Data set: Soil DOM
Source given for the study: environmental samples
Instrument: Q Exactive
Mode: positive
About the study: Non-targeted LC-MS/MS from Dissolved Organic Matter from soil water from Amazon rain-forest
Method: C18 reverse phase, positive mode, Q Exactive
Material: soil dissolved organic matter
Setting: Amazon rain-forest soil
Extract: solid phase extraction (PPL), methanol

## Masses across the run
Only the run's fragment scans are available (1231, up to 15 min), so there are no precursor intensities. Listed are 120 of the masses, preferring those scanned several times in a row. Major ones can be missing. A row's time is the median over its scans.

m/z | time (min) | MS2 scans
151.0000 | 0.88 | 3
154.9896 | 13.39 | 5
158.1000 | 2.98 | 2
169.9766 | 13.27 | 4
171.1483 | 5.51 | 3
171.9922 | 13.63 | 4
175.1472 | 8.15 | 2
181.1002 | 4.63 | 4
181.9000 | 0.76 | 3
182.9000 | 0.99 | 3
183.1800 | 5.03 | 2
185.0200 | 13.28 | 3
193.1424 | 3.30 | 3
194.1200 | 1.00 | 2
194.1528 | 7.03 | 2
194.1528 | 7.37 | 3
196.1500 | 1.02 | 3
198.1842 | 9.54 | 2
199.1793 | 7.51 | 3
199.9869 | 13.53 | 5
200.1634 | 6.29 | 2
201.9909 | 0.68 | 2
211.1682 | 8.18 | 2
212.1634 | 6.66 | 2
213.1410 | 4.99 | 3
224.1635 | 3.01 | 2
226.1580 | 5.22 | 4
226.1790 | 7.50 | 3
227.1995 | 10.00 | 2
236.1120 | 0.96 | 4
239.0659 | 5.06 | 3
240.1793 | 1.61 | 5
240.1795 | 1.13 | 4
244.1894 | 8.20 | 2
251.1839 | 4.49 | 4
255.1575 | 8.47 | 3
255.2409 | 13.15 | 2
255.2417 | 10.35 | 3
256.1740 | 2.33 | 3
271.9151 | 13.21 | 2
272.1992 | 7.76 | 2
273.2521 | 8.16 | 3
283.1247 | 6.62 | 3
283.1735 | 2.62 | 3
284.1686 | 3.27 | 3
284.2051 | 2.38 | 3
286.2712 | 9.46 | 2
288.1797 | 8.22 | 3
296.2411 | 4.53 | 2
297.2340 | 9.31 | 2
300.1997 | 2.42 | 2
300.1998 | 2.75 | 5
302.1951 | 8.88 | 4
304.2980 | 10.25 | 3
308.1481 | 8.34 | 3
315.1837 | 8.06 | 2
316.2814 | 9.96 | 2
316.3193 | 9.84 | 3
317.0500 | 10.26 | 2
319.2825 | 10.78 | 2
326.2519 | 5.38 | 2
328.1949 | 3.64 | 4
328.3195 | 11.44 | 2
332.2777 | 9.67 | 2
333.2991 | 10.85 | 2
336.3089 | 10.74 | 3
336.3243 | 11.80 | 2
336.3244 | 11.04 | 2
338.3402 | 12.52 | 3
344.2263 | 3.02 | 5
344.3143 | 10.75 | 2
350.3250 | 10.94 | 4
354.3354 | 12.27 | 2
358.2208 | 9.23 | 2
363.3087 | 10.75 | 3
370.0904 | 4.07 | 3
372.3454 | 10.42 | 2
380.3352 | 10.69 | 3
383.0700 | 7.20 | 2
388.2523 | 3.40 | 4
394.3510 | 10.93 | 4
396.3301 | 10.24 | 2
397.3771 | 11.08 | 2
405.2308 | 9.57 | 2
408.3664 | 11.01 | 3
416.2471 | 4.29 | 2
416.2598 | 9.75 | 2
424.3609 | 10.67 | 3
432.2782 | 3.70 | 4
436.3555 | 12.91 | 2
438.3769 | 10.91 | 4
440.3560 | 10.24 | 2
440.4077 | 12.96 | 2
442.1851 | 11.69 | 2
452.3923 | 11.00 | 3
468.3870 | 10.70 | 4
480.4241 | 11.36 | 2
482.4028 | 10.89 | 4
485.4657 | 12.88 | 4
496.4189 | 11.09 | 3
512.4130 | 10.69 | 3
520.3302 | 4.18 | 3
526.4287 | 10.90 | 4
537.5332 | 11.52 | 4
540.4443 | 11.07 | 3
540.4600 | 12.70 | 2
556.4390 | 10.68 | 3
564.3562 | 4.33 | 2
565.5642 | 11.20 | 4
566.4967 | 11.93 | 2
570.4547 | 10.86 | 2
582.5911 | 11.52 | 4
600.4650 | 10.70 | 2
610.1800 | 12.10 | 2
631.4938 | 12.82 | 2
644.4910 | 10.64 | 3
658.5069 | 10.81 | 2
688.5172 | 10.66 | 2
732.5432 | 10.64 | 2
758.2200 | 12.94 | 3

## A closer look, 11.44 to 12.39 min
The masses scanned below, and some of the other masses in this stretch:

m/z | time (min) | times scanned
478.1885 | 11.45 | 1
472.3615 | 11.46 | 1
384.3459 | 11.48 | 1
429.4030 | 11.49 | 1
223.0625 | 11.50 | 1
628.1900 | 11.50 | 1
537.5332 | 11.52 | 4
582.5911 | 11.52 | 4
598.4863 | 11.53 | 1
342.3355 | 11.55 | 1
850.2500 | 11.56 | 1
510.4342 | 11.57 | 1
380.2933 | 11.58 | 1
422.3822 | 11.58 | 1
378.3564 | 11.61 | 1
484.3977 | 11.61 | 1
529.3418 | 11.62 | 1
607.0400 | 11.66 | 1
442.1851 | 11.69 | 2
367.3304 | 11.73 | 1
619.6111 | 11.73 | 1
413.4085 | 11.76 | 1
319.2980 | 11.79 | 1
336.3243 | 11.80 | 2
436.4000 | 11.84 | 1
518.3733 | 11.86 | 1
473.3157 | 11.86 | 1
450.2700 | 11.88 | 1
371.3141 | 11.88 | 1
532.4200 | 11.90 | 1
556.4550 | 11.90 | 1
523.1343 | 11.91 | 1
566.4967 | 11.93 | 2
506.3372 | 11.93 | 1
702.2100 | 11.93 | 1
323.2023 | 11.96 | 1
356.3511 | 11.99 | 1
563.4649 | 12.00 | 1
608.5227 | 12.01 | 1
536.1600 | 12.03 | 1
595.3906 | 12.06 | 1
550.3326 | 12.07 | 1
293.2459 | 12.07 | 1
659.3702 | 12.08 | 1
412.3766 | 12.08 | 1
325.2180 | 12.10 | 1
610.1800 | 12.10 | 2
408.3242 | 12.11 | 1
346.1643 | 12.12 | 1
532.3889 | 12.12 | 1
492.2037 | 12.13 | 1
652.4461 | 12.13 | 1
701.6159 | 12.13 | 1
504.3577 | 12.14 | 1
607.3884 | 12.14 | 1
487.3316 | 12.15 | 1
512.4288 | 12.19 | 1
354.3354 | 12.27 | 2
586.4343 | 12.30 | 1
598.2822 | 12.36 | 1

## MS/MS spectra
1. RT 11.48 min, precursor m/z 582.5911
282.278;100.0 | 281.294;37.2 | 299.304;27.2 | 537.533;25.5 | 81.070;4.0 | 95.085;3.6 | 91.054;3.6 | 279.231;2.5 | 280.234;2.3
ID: Tentatively N-[2-(hexadecanoylamino)ethyl]octadecanamide, CCCCCCCCCCCCCCCCCC(=O)NCCNC(=O)CCCCCCCCCCCCCCC or a related isomer (C36H72N2O2, [M+NH4]+).
Fragment ions:
  81.070 C6H9+
  281.294 C18H37N2+
  282.278 C18H36NO+
  299.304 C18H39N2O+
  537.533 C34H69N2O2+ (C2H7N lost)

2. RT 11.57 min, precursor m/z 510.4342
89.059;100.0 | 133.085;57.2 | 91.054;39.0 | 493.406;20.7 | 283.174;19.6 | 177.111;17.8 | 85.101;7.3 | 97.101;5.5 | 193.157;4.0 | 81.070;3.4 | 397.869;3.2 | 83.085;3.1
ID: C27H60NO7+; most likely C27H56O7 as [M+NH4]+. No structure assigned. Likely class: Organooxygen compounds.
Fragment ions:
  85.101 C6H13+
  91.054 C7H7+
  97.101 C7H13+
  283.174 C12H27O7+
  493.406 C27H57O7+ (NH3 lost)
Possible structures for C27H56O7 [M+NH4]+ (probability):
  50% CCCCCCCCCCCCCCCOCCOCCOCCOCCOCCOCCO
  50% other

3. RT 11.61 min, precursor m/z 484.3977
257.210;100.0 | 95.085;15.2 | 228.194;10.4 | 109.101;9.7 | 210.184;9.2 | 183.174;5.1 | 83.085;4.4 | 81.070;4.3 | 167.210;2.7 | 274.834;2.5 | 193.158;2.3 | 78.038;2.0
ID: The ion is C28H54NO5+. Likely class: Glycerolipids.
Fragment ions:
  81.070 C6H9+
  83.085 C6H11+
  95.085 C7H11+
  109.101 C8H13+
  183.174 C12H23O+
  210.184 C13H24NO+
  228.194 C13H26NO2+
  257.210 C15H29O3+

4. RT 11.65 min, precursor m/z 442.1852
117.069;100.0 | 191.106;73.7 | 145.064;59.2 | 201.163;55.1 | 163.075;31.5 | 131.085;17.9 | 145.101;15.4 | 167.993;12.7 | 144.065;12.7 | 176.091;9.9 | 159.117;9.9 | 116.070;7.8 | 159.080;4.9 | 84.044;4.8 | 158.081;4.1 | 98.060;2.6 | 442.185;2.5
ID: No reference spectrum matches. Candidate ion formulas, none certain: C24H28NO7+, score 0.30. Low-mass fragments fit 159.117 C12H15+, 145.101 C11H13+, 144.065 C6H10NO3+, 131.085 C10H11+, 117.069 C9H9+, 116.070 C5H10NO2+.

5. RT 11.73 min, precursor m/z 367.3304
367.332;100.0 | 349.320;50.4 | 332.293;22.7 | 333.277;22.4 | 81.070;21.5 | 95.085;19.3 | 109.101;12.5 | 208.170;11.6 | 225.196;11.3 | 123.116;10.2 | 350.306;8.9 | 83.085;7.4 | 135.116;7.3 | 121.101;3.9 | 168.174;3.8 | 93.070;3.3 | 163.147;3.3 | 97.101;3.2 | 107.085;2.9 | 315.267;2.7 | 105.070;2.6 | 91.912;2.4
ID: The ion is C22H43N2O2+.
Fragment ions:
  81.070 C6H9+
  83.085 C6H11+
  93.070 C7H9+
  95.085 C7H11+
  97.101 C7H13+
  105.070 C8H9+
  107.085 C8H11+
  109.101 C8H13+
  121.101 C9H13+
  123.116 C9H15+
  135.116 C10H15+
  163.147 C12H19+
  168.174 C11H22N+
  225.196 C13H25N2O+
  332.293 C22H38NO+ (H2O + NH3 lost)
  349.320 C22H41N2O+ (H2O lost)
  367.332 C22H43N2O2+ (precursor)

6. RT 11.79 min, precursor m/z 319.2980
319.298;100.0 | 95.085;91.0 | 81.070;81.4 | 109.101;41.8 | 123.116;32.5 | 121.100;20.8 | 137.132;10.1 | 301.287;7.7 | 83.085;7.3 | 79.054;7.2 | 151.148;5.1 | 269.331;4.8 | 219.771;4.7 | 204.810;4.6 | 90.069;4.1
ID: The ion is C22H39O+.
Fragment ions:
  79.054 C6H7+
  81.070 C6H9+
  83.085 C6H11+
  95.085 C7H11+
  109.101 C8H13+
  121.100 C9H13+
  123.116 C9H15+
  137.132 C10H17+
  151.148 C11H19+
  301.287 C22H37+ (H2O lost)
  319.298 C22H39O+ (precursor)

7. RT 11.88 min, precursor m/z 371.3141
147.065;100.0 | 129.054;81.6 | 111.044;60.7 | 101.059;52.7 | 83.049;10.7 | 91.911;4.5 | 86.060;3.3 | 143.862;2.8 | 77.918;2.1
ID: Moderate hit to Di(2-ethylhexyl) adipate, CCCCC(CC)COC(=O)CCCCC(=O)OCC(CC)CCCC; C22H42O4 as [M+H]+. The formula is firmer than the structure.
Fragment ions:
  83.049 C5H7O+
  101.059 C5H9O2+
  111.044 C6H7O2+
  129.054 C6H9O3+
  147.065 C6H11O4+

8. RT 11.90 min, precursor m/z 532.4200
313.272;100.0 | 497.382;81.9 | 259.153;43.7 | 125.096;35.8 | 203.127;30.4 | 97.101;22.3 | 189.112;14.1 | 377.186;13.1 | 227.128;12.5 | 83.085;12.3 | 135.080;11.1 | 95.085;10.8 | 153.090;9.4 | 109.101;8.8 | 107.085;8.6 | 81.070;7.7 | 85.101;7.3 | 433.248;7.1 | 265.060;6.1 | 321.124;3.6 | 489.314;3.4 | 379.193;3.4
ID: Tentative composition C29H58NO7+.
Fragment ions:
  81.070 C6H9+
  83.085 C6H11+
  85.101 C6H13+
  95.085 C7H11+
  97.101 C7H13+
  107.085 C8H11+
  109.101 C8H13+
  125.096 C8H13O+
  135.080 C9H11O+
  153.090 C9H13O2+
  189.112 C9H17O4+
  203.127 C10H19O4+
  227.128 C12H19O4+
  259.153 C13H23O5+
  313.272 C19H37O3+
  497.382 C29H53O6+ (H2O + NH3 lost)

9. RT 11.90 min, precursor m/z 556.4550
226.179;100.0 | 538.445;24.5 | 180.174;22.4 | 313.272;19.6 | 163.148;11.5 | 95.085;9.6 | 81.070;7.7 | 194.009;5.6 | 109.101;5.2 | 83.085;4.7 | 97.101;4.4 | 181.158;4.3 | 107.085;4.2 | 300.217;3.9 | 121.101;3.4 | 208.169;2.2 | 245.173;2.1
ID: C32H62NO6+; most likely C32H61NO6 as [M+H]+. No structure assigned. Likely class: Glycerolipids.
Fragment ions:
  81.070 C6H9+
  83.085 C6H11+
  95.085 C7H11+
  97.101 C7H13+
  107.085 C8H11+
  109.101 C8H13+
  163.148 C12H19+
  180.174 C12H22N+
  181.158 C12H21O+
  226.179 C13H24NO2+
  313.272 C19H37O3+
  538.445 C32H60NO5+ (H2O lost)
Possible structures for C32H61NO6 [M+H]+ (probability):
  10% CCCCCCCCCCCCCCCC(=O)OC(CO)COC(=O)CCCCCCCCCCCC(N)=O (in silico)
  90% other

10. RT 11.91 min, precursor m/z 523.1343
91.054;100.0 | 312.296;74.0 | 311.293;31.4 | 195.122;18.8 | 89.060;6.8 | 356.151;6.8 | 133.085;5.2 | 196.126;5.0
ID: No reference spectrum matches. No confident formula. Low-mass fragments fit 91.054 C7H7+, 89.060 C4H9O2+. Possible markers: 91.054 (benzyl or tropylium).

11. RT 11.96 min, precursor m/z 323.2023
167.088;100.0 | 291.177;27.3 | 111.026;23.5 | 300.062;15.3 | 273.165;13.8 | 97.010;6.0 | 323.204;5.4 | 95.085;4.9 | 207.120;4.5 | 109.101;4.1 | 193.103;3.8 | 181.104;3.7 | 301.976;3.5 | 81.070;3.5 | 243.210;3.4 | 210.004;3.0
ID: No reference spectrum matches. Candidate ion formulas, none certain: C19H31O2S+, score 0.84. The first would be C19H30O2S as [M+H]+. If C19H31O2S+: assigned product ions: 291.177 C18H27OS+, 273.165 C18H25S+, 167.088 C10H15S+, 111.026 C6H7S+, 109.101 C8H13+, 97.010 C5H5S+, 95.085 C7H11+. Mass differences fit CH4O to 291.177.

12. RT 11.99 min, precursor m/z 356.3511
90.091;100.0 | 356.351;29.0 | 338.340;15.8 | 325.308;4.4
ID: C22H46NO2+; most likely C22H45NO2 as [M+H]+. No structure assigned. Likely class: Fatty Acyls.
Fragment ions:
  90.091 C4H12NO+
  325.308 C21H41O2+ (CH5N lost)
  338.340 C22H44NO+ (H2O lost)
  356.351 C22H46NO2+ (precursor)
Possible structures for C22H45NO2 [M+H]+ (probability):
  8% N-ethyl-N-(2-hydroxyethyl)octadecanamide, CCCCCCCCCCCCCCCCCC(=O)N(CC)CCO
  4% N-(4-hydroxybutyl)octadecanamide, CCCCCCCCCCCCCCCCCC(=O)NCCCCO
  88% other

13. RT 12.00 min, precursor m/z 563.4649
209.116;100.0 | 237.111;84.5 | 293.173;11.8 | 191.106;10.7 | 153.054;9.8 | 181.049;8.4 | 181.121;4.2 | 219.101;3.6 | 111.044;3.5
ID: The ion is C35H63O5+.
Fragment ions:
  153.054 C8H9O3+
  181.049 C9H9O4+
  181.121 C11H17O2+
  191.106 C12H15O2+
  209.116 C12H17O3+
  237.111 C13H17O4+
  293.173 C17H25O4+

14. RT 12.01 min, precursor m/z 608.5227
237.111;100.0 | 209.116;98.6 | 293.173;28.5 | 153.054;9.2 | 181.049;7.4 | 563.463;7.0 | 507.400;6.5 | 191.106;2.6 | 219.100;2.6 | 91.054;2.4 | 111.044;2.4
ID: Tentative composition C37H70NO5+.
Fragment ions:
  153.054 C8H9O3+
  181.049 C9H9O4+
  209.116 C12H17O3+
  237.111 C13H17O4+
  293.173 C17H25O4+
  507.400 C31H55O5+
  563.463 C35H63O5+ (C2H7N lost)

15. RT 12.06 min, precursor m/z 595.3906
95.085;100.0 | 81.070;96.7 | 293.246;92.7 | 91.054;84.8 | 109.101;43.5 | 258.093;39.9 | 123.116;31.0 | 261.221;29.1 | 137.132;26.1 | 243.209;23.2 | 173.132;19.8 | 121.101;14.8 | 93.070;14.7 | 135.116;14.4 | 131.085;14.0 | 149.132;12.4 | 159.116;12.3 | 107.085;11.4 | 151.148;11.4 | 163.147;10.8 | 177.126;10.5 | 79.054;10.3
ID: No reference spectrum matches. Candidate ion formulas, none certain: C32H55N2O8+, score 0.18. Low-mass fragments fit 173.132 C13H17+, 163.147 C12H19+, 159.116 C12H15+, 151.148 C11H19+, 149.132 C11H17+, 137.132 C10H17+, 135.116 C10H15+, 131.085 C10H11+, 123.116 C9H15+, 121.101 C9H13+, 109.101 C8H13+, 107.085 C8H11+, 95.085 C7H11+, 93.070 C7H9+, 91.054 C7H7+, 81.070 C6H9+, 79.054 C6H7+. Possible markers: 91.054 (benzyl or tropylium).

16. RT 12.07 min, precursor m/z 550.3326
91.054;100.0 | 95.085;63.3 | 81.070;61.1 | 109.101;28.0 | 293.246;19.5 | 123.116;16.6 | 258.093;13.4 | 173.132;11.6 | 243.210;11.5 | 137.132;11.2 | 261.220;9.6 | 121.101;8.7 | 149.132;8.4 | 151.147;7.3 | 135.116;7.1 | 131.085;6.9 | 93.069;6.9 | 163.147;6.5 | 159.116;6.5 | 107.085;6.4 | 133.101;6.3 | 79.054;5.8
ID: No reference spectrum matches. Candidate ion formulas, none certain: C28H49NNaO8+, score 0.18; C30H48NO8+, score 0.10. Low-mass fragments fit 173.132 C13H17+, 163.147 C12H19+, 159.116 C12H15+, 151.147 C11H19+, 149.132 C11H17+, 137.132 C10H17+, 135.116 C10H15+, 133.101 C10H13+, 131.085 C10H11+, 123.116 C9H15+, 121.101 C9H13+, 109.101 C8H13+, 107.085 C8H11+, 95.085 C7H11+, 93.069 C7H9+, 91.054 C7H7+, 81.070 C6H9+, 79.054 C6H7+. Possible markers: 91.054 (benzyl or tropylium).

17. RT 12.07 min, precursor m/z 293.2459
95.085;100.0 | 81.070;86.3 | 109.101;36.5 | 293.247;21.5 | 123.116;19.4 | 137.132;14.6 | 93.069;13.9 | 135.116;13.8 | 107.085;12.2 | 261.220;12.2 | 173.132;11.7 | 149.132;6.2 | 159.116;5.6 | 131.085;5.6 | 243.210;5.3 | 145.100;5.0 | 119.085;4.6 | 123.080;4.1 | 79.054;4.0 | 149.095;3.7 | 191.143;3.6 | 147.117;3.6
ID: The ion is C19H33O2+. Likely class: Fatty Acyls.
Fragment ions:
  79.054 C6H7+
  81.070 C6H9+
  93.069 C7H9+
  95.085 C7H11+
  107.085 C8H11+
  109.101 C8H13+
  119.085 C9H11+
  123.080 C8H11O+
  123.116 C9H15+
  131.085 C10H11+
  135.116 C10H15+
  137.132 C10H17+
  145.100 C11H13+
  149.132 C11H17+
  159.116 C12H15+
  243.210 C18H27+
  261.220 C18H29O+ (CH4O lost)
  293.247 C19H33O2+ (precursor)

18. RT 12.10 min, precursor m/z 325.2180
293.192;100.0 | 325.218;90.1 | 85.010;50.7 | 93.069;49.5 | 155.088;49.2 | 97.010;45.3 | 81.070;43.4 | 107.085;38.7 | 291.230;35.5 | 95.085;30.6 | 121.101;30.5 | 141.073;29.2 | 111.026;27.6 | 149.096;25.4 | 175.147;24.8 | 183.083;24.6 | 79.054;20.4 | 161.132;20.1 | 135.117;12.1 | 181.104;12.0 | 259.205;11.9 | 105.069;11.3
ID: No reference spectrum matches. Candidate ion formulas, none certain: C19H33O2S+, score 0.88. If C19H33O2S+: peaks explained: 293.192 C18H29OS+, 291.230 C19H31O2+, 259.205 C18H27O+, 183.083 C10H15OS+, 181.104 C11H17S+, 175.147 C13H19+, 161.132 C12H17+, 155.088 C9H15S+, 149.096 C10H13O+, 141.073 C8H13S+, 135.117 C10H15+, 121.101 C9H13+, 111.026 C6H7S+, 107.085 C8H11+, 105.069 C8H9+, 97.010 C5H5S+, 95.085 C7H11+, 93.069 C7H9+, 85.010 C4H5S+, 81.070 C6H9+, 79.054 C6H7+. Mass differences fit CH4O to 293.192, H2S to 291.230.

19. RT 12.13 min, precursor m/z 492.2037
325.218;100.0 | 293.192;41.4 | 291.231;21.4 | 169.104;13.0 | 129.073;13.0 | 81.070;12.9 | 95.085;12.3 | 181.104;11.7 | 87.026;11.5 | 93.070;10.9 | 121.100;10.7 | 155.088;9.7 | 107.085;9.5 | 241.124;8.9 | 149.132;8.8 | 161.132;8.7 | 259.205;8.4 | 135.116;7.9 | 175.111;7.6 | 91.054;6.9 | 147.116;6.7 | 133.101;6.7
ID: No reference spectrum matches. Candidate ion formulas, none certain: C25H34NO7S+, score 0.30. Low-mass fragments fit 161.132 C12H17+, 149.132 C11H17+, 147.116 C11H15+, 135.116 C10H15+, 133.101 C10H13+, 121.100 C9H13+, 107.085 C8H11+, 95.085 C7H11+, 93.070 C7H9+, 91.054 C7H7+, 81.070 C6H9+.

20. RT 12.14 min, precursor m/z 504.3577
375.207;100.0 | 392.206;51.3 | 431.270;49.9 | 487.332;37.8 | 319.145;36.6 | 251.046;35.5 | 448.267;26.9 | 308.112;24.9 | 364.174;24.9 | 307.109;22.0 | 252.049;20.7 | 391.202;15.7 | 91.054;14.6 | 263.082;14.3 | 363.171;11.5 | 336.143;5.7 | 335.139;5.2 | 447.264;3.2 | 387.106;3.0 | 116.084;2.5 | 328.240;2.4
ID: The ion is C30H51NO3P+. Another ion of the same compound would help confirm this.
Fragment ions:
  91.054 C7H7+
  263.082 C14H16O3P+
  319.145 C18H24O3P+
  375.207 C22H32O3P+
  431.270 C26H40O3P+ (C4H11N lost)
  487.332 C30H48O3P+ (NH3 lost)

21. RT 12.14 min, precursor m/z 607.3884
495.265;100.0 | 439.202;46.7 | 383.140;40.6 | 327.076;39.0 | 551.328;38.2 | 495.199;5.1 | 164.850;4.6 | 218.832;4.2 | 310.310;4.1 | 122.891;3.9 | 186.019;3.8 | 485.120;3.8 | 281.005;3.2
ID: C38H56O4P+; most likely C38H55O4P as [M+H]+. No structure assigned.
Fragment ions:
  327.076 C18H16O4P+
  383.140 C22H24O4P+
  439.202 C26H32O4P+
  495.265 C30H40O4P+
  551.328 C34H48O4P+ (C4H8 lost)
Possible structures for C38H55O4P [M+H]+ (probability):
  15% CC(C)(C)c1ccc(OP(=O)(Oc2ccc(C(C)(C)C)cc2C(C)(C)C)Oc2ccc(C(C)(C)C)cc2C(C)(C)C)cc1 (in silico)
  14% (2-tert-butylphenyl) bis(2,4-ditert-butylphenyl) phosphate, CC(C)(C)c1ccc(OP(=O)(Oc2ccccc2C(C)(C)C)Oc2ccc(C(C)(C)C)cc2C(C)(C)C)c(C(C)(C)C)c1
  71% other

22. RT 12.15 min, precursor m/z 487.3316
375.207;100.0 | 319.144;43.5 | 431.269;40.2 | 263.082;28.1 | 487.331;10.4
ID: C30H48O3P+; most likely C30H47O3P as [M+H]+. No structure assigned. Likely class: Benzene and substituted derivatives.
Fragment ions:
  263.082 C14H16O3P+
  319.144 C18H24O3P+
  375.207 C22H32O3P+
  431.269 C26H40O3P+ (C4H8 lost)
  487.331 C30H48O3P+ (precursor)
Possible structures for C30H47O3P [M+H]+ (probability):
  8% CCP(=O)(Oc1ccc(C(C)(C)C)cc1C(C)(C)C)Oc1ccc(C(C)(C)C)cc1C(C)(C)C (in silico)
  6% bis(2,4-ditert-butyl-6-methylphenyl) hydrogen phosphite, Cc1cc(C(C)(C)C)cc(C(C)(C)C)c1OP(O)Oc1c(C)cc(C(C)(C)C)cc1C(C)(C)C
  4% bis(2,4-ditert-butylphenyl) ethyl phosphite, CCOP(Oc1ccc(C(C)(C)C)cc1C(C)(C)C)Oc1ccc(C(C)(C)C)cc1C(C)(C)C
  4% bis(2,6-ditert-butyl-4-methylphenyl) hydrogen phosphite, Cc1cc(C(C)(C)C)c(OP(O)Oc2c(C(C)(C)C)cc(C)cc2C(C)(C)C)c(C(C)(C)C)c1
  78% other

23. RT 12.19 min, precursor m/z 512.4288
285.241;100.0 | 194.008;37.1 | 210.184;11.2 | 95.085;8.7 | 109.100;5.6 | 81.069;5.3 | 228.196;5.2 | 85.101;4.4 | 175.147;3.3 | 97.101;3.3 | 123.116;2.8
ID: Tentative composition C30H58NO5+. Likely class: Glycerolipids.
Fragment ions:
  81.069 C6H9+
  85.101 C6H13+
  95.085 C7H11+
  109.100 C8H13+
  210.184 C13H24NO+
  228.196 C13H26NO2+
  285.241 C17H33O3+

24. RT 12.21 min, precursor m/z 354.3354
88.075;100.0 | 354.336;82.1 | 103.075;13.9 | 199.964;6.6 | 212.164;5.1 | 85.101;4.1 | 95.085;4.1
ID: C22H44NO2+; most likely C22H43NO2 as [M+H]+. No structure assigned.
Fragment ions:
  85.101 C6H13+
  88.075 C4H10NO+
  95.085 C7H11+
  103.075 C5H11O2+
  212.164 C12H22NO2+
  354.336 C22H44NO2+ (precursor)
Possible structures for C22H43NO2 [M+H]+ (probability):
  27% 1-morpholin-4-yloctadecan-1-one, CCCCCCCCCCCCCCCCCC(=O)N1CCOCC1
  73% other

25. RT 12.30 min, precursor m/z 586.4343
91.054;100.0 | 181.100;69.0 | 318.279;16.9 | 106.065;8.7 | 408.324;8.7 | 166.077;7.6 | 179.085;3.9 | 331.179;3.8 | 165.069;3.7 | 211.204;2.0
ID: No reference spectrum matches. Candidate ion formulas, none certain: C38H56N3O2+, score 0.10. Low-mass fragments fit 106.065 C7H8N+, 91.054 C7H7+. Possible markers: 91.054 (benzyl or tropylium).

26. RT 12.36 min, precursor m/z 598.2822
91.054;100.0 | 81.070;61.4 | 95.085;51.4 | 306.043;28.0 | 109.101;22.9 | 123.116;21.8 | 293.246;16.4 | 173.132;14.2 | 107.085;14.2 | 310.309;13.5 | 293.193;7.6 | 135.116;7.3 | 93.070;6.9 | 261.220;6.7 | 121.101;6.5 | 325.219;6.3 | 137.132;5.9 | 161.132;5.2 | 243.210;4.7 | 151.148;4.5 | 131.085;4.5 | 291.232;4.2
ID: Tentative composition C29H44NO12+.
Fragment ions:
  81.070 C6H9+
  91.054 C7H7+
  93.070 C7H9+
  95.085 C7H11+
  107.085 C8H11+
  109.101 C8H13+
  121.101 C9H13+
  123.116 C9H15+
  131.085 C10H11+
  135.116 C10H15+
  137.132 C10H17+
  151.148 C11H19+
  161.132 C12H17+
  173.132 C13H17+
  243.210 C18H27+
  261.220 C18H29O+
  291.232 C19H31O2+
  293.246 C19H33O2+

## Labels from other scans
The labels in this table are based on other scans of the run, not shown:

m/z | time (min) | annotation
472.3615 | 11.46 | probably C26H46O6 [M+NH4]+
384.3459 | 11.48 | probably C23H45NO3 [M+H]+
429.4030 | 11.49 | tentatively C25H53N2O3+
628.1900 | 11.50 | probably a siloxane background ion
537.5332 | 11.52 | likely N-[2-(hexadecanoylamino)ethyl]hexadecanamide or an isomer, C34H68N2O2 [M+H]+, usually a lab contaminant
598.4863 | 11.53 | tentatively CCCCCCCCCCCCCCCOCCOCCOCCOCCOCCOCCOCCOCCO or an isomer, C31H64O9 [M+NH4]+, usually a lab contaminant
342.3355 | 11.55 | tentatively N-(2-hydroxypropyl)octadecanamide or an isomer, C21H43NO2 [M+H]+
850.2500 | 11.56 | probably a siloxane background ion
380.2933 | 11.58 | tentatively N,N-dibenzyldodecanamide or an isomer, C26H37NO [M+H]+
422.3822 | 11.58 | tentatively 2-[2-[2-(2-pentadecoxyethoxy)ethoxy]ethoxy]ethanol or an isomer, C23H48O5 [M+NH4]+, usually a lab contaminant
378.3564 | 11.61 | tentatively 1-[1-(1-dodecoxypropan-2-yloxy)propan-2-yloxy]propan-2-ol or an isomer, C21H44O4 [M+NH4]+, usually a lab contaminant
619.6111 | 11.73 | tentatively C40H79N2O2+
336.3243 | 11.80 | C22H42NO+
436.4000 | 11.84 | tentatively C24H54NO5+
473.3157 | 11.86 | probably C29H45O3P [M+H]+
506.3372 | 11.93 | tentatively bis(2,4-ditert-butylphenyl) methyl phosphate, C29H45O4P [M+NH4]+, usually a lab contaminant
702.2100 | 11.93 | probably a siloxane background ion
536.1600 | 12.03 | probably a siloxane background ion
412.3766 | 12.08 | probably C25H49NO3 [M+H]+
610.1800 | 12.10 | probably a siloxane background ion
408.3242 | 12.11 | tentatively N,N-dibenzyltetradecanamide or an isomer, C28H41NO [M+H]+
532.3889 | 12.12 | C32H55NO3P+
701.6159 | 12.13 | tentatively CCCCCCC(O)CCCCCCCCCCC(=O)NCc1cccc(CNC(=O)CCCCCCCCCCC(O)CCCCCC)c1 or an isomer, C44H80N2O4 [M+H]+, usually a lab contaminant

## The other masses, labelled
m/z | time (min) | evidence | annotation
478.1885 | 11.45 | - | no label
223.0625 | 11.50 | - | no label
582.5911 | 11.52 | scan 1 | tentatively N-[2-(hexadecanoylamino)ethyl]octadecanamide or an isomer, C36H72N2O2 [M+NH4]+, usually a lab contaminant
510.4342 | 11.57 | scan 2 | probably C27H56O7 [M+NH4]+, in a PEG-type series, so probably a contaminant
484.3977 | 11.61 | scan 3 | C28H54NO5+
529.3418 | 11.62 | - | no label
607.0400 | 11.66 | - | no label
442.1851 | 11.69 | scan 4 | no label
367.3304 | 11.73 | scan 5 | C22H43N2O2+
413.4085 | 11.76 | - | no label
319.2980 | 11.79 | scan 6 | C22H39O+
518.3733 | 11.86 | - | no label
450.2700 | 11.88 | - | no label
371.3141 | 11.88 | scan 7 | tentatively Di(2-ethylhexyl) adipate or an isomer, C22H42O4 [M+H]+, usually a lab contaminant
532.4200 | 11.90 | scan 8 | tentatively C29H58NO7+
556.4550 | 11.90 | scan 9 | probably C32H61NO6 [M+H]+
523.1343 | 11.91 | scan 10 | no label
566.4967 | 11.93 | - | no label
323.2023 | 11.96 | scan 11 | no label
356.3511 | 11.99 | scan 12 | probably C22H45NO2 [M+H]+
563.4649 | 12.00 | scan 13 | C35H63O5+
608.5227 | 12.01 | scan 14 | tentatively C37H70NO5+
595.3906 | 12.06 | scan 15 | no label
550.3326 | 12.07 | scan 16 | no label
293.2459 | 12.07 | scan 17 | C19H33O2+
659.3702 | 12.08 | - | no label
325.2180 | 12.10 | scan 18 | no label
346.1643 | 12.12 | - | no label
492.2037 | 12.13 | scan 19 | no label
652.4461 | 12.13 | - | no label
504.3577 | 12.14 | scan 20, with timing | probably [M+NH4]+ of the molecule that gives 487.3316 (C30H47O3P)
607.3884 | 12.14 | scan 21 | probably C38H55O4P [M+H]+
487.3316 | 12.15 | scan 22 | probably C30H47O3P [M+H]+
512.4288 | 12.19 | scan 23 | tentatively C30H58NO5+
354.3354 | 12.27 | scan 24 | probably C22H43NO2 [M+H]+
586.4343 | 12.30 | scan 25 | no label
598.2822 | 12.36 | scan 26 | tentatively C29H44NO12+

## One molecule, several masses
- At 12.15 min, 2 masses probably come from one molecule, C30H47O3P: 487.3316 [M+H]+ and 504.3577 [M+NH4]+.